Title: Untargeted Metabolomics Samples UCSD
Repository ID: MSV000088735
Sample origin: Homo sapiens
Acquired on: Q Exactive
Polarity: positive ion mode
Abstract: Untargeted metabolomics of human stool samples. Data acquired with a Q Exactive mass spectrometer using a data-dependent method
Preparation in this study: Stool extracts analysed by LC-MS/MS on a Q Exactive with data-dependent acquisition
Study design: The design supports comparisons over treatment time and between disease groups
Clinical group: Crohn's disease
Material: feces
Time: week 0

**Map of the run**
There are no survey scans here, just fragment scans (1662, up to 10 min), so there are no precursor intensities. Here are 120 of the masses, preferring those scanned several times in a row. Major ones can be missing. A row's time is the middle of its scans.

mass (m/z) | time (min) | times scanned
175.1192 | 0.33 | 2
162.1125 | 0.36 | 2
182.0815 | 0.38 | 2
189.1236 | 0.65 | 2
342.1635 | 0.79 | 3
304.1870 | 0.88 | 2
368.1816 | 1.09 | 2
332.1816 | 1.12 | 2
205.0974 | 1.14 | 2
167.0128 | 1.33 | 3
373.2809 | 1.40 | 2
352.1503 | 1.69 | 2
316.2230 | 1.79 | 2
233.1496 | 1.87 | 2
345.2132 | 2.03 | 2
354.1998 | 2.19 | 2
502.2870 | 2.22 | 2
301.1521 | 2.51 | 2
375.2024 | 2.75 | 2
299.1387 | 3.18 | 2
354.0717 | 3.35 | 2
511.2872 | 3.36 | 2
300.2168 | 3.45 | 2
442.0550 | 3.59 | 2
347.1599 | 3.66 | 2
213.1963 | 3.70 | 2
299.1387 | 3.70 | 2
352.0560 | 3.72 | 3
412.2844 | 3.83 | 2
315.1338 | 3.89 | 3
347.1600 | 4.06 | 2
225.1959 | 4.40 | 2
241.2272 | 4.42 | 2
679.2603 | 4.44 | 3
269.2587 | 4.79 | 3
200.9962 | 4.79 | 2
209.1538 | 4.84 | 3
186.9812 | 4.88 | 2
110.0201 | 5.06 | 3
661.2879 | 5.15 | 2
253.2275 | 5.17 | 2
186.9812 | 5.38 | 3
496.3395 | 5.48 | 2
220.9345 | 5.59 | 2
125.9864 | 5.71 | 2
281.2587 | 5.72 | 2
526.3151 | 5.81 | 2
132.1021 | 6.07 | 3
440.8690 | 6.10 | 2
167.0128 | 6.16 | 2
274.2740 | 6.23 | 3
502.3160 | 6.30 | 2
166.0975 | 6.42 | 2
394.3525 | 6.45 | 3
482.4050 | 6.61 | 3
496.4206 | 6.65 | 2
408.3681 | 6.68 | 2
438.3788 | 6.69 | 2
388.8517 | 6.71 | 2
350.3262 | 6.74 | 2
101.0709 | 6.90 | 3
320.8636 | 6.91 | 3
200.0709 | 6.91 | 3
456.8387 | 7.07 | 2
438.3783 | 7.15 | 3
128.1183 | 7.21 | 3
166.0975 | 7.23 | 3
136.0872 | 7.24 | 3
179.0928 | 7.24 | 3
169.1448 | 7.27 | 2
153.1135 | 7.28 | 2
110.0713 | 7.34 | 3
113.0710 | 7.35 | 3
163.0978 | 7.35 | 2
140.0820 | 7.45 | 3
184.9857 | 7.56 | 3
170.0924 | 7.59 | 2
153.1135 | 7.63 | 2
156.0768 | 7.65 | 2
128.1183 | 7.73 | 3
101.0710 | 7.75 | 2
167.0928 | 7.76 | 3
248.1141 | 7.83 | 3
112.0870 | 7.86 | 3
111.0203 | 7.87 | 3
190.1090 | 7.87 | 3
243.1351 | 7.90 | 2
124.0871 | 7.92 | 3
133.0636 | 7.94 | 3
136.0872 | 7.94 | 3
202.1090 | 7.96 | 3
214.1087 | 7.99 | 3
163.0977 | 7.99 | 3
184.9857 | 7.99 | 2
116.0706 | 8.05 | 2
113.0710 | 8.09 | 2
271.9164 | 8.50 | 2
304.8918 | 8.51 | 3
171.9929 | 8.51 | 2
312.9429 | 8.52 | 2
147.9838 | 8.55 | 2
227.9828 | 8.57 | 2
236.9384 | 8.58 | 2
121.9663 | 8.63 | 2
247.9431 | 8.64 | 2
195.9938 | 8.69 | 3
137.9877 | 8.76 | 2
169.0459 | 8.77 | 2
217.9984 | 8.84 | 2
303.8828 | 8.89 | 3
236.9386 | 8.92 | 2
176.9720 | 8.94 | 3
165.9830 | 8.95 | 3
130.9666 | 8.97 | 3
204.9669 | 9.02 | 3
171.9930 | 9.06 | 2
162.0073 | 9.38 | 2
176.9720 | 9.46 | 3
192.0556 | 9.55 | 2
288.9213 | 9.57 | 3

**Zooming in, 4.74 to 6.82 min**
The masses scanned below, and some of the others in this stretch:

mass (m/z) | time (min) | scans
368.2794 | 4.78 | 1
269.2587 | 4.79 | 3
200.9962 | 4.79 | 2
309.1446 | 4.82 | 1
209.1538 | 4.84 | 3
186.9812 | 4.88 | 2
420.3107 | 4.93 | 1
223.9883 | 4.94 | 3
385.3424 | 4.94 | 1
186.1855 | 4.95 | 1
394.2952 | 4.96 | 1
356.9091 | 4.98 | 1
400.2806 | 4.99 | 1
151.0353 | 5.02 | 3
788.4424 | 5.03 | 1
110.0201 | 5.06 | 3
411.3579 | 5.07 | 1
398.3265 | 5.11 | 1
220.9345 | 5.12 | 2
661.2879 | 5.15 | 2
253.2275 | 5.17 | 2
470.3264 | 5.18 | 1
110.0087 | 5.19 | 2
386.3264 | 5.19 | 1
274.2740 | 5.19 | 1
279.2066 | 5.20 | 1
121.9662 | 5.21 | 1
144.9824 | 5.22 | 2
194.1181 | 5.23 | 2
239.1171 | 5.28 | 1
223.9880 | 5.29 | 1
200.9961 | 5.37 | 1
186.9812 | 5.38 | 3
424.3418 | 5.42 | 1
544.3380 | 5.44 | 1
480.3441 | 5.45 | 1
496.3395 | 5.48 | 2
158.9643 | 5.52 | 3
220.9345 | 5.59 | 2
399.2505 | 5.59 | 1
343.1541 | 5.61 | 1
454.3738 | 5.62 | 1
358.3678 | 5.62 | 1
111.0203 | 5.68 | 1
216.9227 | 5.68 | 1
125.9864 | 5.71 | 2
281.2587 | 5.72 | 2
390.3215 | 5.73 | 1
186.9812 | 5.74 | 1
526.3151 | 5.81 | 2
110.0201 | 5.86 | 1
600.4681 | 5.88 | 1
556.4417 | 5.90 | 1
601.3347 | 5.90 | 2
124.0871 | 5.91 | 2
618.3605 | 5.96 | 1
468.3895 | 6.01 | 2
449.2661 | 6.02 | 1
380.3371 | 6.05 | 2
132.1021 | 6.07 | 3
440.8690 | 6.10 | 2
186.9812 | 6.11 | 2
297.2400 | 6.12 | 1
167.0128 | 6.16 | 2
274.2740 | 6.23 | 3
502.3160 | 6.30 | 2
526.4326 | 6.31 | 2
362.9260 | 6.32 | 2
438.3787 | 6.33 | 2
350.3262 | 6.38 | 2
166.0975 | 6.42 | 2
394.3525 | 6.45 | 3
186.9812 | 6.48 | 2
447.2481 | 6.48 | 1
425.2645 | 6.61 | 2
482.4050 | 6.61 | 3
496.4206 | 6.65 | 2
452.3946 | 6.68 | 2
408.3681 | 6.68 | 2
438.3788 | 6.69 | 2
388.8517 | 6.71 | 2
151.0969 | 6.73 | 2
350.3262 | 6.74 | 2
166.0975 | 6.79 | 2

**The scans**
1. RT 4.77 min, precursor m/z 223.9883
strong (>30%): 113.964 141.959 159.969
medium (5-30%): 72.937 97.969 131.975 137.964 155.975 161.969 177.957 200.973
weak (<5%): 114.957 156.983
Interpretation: Likely inorganic or metal-containing ion. Confidence 0.80.

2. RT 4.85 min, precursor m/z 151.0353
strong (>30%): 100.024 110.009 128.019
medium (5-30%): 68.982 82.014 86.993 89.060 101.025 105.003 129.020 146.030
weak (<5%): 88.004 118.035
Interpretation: Reads as magnesium adduct ion (MgC5H7N2O2+). Confidence 0.79.

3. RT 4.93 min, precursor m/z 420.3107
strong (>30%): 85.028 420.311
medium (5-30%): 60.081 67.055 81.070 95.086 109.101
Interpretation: Fragments are those of a acylcarnitine. Mass fits CAR 18:4, C25H41NO4, as [M+H]+. Double-bond position and branching are not determined.
Assigned peaks:
60.081 = C3H10N+
67.055 = C5H7+
81.070 = C6H9+
85.028 = C4H5O2+
95.086 = C7H11+
109.101 = C8H13+
420.311 = C25H42NO4+ precursor

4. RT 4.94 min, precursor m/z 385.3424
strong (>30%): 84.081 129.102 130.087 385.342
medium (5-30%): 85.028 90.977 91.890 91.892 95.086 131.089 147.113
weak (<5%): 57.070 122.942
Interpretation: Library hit: Lys-C16:0; C22H44N2O3; [M+H]+; CCCCCCCCCCCCCCCC(=O)NC(CCCCN)C(=O)O. The isomer CCCCCCCCCCCCCCCC(=O)NCCCCC(N)C(=O)O fits about as well. Compound class: Carboxylic acids and derivatives.
Assigned peaks:
57.070 = C4H9+
84.081 = C5H10N+
95.086 = C7H11+
129.102 = C6H13N2O+
130.087 = C6H12NO2+
147.113 = C6H15N2O2+
385.342 = C22H45N2O3+ precursor

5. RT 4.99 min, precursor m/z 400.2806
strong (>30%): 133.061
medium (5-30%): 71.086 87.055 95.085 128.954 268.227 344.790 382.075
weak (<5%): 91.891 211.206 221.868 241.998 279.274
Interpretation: Likely formula C20H37N3O5 ([M+H]+, ion C20H38N3O5+). Confidence 0.95. Likely class: Carboxylic acids and derivatives.
Assigned peaks:
71.086 = C5H11+
87.055 = C3H7N2O+
95.085 = C7H11+
133.061 = C4H9N2O3+
211.206 = C14H27O+
268.227 = C16H30NO2+
Candidates for C20H37N3O5 [M+H]+, with the chance of each:
CCCCCCCCCCCCCC(=O)NCC(=O)NC(CC(N)=O)C(=O)O, p=44%
CCCCCCCCCCCCCC(=O)NC(CC(N)=O)C(=O)NCC(=O)O (in silico), p=6%
something else, p=50%

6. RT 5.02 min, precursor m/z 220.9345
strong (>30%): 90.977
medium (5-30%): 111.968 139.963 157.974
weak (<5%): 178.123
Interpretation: Likely inorganic or metal-containing ion. Confidence 0.80.

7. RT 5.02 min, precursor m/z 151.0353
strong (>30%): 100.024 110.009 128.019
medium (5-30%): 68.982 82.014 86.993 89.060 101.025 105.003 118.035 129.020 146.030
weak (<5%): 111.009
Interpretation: Reads as magnesium adduct ion (MgC5H7N2O2+). Confidence 0.79.

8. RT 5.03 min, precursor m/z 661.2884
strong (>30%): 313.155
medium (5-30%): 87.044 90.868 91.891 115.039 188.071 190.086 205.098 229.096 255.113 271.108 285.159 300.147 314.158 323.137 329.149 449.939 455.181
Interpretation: Low-mass fragments fit 115.039 C5H7O3+, 87.044 C4H7O2+. Ranked ion formulas (unconfirmed): C38H42N2NaO7+, score 0.11.

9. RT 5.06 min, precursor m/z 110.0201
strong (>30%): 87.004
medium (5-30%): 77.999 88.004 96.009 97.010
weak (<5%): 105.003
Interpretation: Likely inorganic or metal-containing ion. Confidence 0.91.

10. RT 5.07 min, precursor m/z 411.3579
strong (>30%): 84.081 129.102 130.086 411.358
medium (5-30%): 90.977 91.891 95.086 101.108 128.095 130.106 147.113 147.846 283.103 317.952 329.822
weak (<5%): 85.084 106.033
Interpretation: Likely formula C24H46N2O3 ([M+H]+, ion C24H47N2O3+). Confidence 0.97. Likely class: Carboxylic acids and derivatives.
Assigned peaks:
84.081 = C5H10N+
95.086 = C7H11+
101.108 = C5H13N2+
129.102 = C6H13N2O+
130.086 = C6H12NO2+
147.113 = C6H15N2O2+
411.358 = C24H47N2O3+ precursor

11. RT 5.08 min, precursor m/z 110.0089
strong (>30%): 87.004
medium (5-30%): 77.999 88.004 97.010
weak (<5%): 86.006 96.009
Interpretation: Reads as magnesium adduct ion (MgC3H4NO2+). Confidence 0.94.

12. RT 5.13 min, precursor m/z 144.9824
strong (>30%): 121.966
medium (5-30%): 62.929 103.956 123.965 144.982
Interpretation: Likely inorganic or metal-containing ion. Confidence 0.80.

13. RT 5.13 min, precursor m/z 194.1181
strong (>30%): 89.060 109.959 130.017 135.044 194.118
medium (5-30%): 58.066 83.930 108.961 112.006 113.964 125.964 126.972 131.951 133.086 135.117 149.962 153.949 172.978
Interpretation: Ion formula probably C11H16NO2+. Much of the strong signal is not assigned to this ion.

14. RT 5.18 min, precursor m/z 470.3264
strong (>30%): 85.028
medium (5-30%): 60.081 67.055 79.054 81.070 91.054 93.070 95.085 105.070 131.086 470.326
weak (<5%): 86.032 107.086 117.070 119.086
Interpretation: The ion is C29H44NO4+. Confidence 0.99. Likely class: Fatty Acyls.
Assigned peaks:
60.081 = C3H10N+
67.055 = C5H7+
79.054 = C6H7+
81.070 = C6H9+
85.028 = C4H5O2+
91.054 = C7H7+
93.070 = C7H9+
95.085 = C7H11+
105.070 = C8H9+
107.086 = C8H11+
117.070 = C9H9+
119.086 = C9H11+
131.086 = C10H11+
470.326 = C29H44NO4+ precursor

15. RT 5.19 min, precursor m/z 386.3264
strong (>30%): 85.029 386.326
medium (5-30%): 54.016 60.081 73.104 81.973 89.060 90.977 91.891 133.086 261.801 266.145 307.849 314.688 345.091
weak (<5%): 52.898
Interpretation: The ion is C22H44NO4+. Confidence 0.96. Likely class: Fatty Acyls.
Assigned peaks:
60.081 = C3H10N+
85.029 = C4H5O2+
386.326 = C22H44NO4+ precursor

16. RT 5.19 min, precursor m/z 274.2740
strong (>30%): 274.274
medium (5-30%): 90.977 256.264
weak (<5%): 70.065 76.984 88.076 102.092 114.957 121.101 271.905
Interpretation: The ion is C16H36NO2+.

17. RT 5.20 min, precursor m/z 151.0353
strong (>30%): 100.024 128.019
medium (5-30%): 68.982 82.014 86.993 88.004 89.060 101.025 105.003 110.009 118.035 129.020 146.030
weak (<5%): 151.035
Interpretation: Reads as magnesium adduct ion (MgC5H7N2O2+). Confidence 0.79.

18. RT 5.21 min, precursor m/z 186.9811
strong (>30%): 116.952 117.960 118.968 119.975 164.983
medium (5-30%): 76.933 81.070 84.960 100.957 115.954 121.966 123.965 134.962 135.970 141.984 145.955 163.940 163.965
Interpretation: Likely inorganic or metal-containing ion. Confidence 0.80.

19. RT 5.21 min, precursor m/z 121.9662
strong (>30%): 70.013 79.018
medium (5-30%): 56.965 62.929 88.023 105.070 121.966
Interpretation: No annotation.

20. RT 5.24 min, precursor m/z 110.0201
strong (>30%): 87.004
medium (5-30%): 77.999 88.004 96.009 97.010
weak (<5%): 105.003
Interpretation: Likely inorganic or metal-containing ion. Confidence 0.91.

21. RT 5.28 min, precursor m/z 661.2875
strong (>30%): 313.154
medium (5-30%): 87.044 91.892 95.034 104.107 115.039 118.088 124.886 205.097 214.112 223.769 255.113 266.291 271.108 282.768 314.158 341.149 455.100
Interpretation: Low-mass fragments fit 115.039 C5H7O3+, 104.107 C5H14NO+, 87.044 C4H7O2+. Possible markers: 104.107 (choline).

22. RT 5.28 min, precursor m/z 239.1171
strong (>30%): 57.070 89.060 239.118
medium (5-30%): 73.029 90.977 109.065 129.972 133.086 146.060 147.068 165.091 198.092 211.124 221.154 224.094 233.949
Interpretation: Ion formula probably C15H15N2O+. This spectrum alone may not be enough to confirm it. Confidence 0.76.
Assigned peaks:
57.070 = C4H9+
109.065 = C7H9O+
146.060 = C9H8NO+ (C6H7N lost)
147.068 = C9H9NO+•
198.092 = C13H12NO+ (C2H3N lost)
211.124 = C14H15N2+ (CO lost)
224.094 = C14H12N2O+•
239.118 = C15H15N2O+ precursor

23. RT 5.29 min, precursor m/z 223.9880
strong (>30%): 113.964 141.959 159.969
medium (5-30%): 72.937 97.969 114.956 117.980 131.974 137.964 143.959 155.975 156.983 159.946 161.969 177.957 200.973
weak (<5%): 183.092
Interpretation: Likely inorganic or metal-containing ion. Confidence 0.80.

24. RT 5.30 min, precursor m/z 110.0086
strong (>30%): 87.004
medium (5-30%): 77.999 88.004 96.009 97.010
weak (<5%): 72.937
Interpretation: Reads as magnesium adduct ion (MgC3H4NO2+). Confidence 0.94.

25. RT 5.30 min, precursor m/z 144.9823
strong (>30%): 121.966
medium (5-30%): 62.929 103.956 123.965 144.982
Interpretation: Likely inorganic or metal-containing ion. Confidence 0.80.

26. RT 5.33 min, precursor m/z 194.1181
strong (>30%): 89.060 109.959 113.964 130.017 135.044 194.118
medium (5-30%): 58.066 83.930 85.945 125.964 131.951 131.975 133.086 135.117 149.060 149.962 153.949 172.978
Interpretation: Ion formula probably C11H16NO2+.

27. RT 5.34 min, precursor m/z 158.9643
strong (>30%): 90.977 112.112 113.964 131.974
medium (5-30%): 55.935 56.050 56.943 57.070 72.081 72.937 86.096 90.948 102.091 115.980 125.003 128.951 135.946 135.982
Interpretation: Likely salt cluster ion. Confidence 0.80.

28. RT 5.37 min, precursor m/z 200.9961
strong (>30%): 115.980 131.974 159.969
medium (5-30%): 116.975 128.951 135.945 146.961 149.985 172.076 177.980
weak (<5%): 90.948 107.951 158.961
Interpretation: Likely inorganic or metal-containing ion. Confidence 0.80.

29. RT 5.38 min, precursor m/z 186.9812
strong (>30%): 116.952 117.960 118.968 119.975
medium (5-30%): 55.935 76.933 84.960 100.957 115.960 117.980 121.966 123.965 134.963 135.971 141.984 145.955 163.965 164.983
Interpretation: Likely inorganic or metal-containing ion. Confidence 0.80.

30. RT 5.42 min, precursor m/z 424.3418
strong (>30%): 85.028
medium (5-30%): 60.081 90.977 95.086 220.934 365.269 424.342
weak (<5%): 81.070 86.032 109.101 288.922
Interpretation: acylcarnitine; CAR 18:2; C25H45NO4; [M+H]+.
Assigned peaks:
60.081 = C3H10N+
81.070 = C6H9+
85.028 = C4H5O2+
95.086 = C7H11+
109.101 = C8H13+
365.269 = C22H37O4+ (C3H9N lost)
424.342 = C25H46NO4+ precursor

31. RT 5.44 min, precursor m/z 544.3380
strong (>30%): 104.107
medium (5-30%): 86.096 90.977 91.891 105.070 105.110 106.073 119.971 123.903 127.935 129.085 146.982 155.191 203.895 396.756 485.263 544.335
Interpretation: [M+Na]+ of LPC 18:1, C26H52NO7P. This ion alone may not settle the call. Confidence 0.91.
Assigned peaks:
86.096 = C5H12N+
104.107 = C5H14NO+
105.070 = C8H9+
146.982 = C2H5NaO4P+
485.263 = C23H43NaO7P+ (C3H9N lost)
544.335 = C26H52NNaO7P+ precursor

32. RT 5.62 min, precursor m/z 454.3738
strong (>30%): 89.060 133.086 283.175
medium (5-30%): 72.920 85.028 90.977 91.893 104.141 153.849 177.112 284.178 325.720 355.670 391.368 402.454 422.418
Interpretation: Likely formula C23H48O7 ([M+NH4]+, ion C23H52NO7+). Confidence 0.94. Likely class: Organooxygen compounds.
Assigned peaks:
85.028 = C4H5O2+
89.060 = C4H9O2+
133.086 = C6H13O3+
177.112 = C8H17O4+
283.175 = C12H27O7+
Candidates for C23H48O7 [M+NH4]+, with the chance of each:
CCCCCCCCCCCOCCOCCOCCOCCOCCOCCO, p=13%
CCCCCCCCCC(C)OCCOCCOCCOCCOCCOCCO (in silico), p=11%
CCCCCCC(CCCC)OCCOCCOCCOCCOCCOCCO, p=3%
CCCCCCCCC(CC)OCCOCCOCCOCCOCCOCCO (in silico), p=3%
something else, p=70%

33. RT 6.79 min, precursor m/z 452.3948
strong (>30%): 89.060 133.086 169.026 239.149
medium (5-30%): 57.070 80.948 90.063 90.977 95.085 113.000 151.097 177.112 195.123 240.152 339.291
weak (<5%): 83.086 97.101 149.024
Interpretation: Likely formula C24H50O6 ([M+NH4]+, ion C24H54NO6+). Confidence 0.90.
Assigned peaks:
57.070 = C4H9+
83.086 = C6H11+
95.085 = C7H11+
97.101 = C7H13+
151.097 = C6H15O4+
195.123 = C8H19O5+
239.149 = C10H23O6+
339.291 = C21H39O3+
Candidates for C24H50O6 [M+NH4]+, with the chance of each:
CCCCCCCCCCCCCCOCCOCCOCCOCCOCCO, p=44%
something else, p=56%

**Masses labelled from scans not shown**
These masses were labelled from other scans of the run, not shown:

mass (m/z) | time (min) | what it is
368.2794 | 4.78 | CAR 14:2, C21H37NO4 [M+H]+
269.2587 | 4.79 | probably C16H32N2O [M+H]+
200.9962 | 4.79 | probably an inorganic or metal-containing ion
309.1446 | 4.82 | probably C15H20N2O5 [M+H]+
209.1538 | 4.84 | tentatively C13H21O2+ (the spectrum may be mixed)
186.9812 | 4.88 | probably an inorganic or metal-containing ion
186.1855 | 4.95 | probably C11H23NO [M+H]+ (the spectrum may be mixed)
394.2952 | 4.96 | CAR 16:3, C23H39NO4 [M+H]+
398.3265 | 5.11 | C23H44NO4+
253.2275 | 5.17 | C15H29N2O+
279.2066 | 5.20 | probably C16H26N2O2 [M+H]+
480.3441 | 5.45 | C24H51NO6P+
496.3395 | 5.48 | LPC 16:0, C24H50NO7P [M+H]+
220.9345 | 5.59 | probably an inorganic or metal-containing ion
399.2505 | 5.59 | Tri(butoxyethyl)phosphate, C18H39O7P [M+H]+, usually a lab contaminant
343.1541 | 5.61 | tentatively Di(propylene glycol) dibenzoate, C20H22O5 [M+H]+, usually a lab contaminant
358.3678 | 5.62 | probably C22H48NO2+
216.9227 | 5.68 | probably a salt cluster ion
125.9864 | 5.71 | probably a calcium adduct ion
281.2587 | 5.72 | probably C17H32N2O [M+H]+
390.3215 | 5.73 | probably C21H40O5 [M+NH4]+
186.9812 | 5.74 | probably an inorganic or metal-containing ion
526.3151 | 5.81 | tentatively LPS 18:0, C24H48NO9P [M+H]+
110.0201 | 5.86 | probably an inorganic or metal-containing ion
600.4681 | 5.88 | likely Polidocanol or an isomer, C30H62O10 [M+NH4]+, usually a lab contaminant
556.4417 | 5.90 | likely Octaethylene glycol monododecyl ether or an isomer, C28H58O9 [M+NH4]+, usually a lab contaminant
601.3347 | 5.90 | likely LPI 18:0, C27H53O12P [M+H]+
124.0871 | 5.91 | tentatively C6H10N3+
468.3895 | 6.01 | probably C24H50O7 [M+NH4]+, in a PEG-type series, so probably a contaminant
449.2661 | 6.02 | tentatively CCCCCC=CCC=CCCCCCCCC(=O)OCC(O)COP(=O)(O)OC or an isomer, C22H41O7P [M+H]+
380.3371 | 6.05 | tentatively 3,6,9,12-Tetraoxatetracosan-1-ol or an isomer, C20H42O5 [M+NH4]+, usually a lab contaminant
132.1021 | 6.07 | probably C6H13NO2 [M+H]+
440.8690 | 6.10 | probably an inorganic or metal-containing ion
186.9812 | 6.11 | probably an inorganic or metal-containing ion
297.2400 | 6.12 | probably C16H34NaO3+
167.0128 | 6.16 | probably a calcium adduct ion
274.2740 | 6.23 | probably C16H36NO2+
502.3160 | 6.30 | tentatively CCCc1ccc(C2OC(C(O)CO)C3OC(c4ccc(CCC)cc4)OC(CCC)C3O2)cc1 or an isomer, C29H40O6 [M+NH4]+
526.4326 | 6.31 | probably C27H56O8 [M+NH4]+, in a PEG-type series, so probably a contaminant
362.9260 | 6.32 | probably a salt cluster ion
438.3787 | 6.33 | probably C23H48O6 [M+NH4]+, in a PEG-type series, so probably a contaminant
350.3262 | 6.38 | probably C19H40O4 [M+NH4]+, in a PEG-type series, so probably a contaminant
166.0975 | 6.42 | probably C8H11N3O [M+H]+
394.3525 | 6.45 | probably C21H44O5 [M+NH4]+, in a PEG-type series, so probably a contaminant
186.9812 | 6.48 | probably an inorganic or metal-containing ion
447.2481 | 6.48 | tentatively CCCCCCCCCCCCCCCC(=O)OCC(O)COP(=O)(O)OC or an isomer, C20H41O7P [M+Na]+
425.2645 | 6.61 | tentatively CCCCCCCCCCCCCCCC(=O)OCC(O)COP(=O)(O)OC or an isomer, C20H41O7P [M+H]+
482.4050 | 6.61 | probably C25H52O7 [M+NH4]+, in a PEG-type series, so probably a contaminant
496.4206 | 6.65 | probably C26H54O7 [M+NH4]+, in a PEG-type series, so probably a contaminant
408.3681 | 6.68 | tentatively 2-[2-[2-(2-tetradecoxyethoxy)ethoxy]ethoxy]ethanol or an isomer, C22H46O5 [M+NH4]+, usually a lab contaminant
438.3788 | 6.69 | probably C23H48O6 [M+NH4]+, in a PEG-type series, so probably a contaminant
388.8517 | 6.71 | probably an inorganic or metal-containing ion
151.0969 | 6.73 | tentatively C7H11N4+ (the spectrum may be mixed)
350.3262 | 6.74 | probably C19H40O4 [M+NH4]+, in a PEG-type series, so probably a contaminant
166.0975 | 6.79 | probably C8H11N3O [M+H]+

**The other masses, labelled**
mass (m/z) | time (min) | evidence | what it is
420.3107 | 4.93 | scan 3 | CAR 18:4, C25H41NO4 [M+H]+
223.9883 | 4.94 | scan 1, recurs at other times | probably an inorganic or metal-containing ion (perhaps background, or a peak's tail)
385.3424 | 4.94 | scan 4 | putatively Lys-C16:0 or an isomer, C22H44N2O3 [M+H]+
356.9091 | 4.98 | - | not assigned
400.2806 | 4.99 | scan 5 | probably C20H37N3O5 [M+H]+
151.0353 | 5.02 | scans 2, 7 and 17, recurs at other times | probably a magnesium adduct ion (perhaps background, or a peak's tail)
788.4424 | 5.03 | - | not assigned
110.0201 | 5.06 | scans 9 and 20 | probably an inorganic or metal-containing ion
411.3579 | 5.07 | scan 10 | probably C24H46N2O3 [M+H]+
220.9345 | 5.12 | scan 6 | probably an inorganic or metal-containing ion
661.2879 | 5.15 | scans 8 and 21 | not assigned
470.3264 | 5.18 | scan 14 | C29H44NO4+
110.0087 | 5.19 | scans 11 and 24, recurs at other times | probably a magnesium adduct ion (perhaps background, or a peak's tail)
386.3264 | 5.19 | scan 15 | C22H44NO4+
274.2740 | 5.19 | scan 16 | probably C16H36NO2+
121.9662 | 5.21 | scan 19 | not assigned
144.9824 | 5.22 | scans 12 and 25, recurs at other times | probably an inorganic or metal-containing ion (perhaps background, or a peak's tail)
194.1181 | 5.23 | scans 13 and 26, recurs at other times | tentatively C11H16NO2+ (the spectrum may be mixed) (perhaps background, or a peak's tail)
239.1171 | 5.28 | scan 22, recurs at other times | tentatively C15H15N2O+ (perhaps background, or a peak's tail)
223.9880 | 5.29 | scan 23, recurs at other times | probably an inorganic or metal-containing ion (perhaps background, or a peak's tail)
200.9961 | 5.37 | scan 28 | probably an inorganic or metal-containing ion
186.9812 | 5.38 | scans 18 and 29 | probably an inorganic or metal-containing ion
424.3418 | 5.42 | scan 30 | CAR 18:2, C25H45NO4 [M+H]+
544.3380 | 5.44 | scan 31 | likely LPC 18:1, C26H52NO7P [M+Na]+
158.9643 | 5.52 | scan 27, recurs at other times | probably a salt cluster ion (perhaps background, or a peak's tail)
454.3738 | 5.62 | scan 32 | probably C23H48O7 [M+NH4]+
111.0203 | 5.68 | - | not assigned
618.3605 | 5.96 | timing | probably [M+NH4]+ of the molecule that gives 601.3347 (likely LPI 18:0)
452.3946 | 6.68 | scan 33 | probably C24H50O6 [M+NH4]+, in a PEG-type series, so probably a contaminant

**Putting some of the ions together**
- At 5.90 min, 2 masses probably come from one molecule, likely LPI 18:0 (C27H53O12P): 601.3347 [M+H]+ and 618.3605 [M+NH4]+.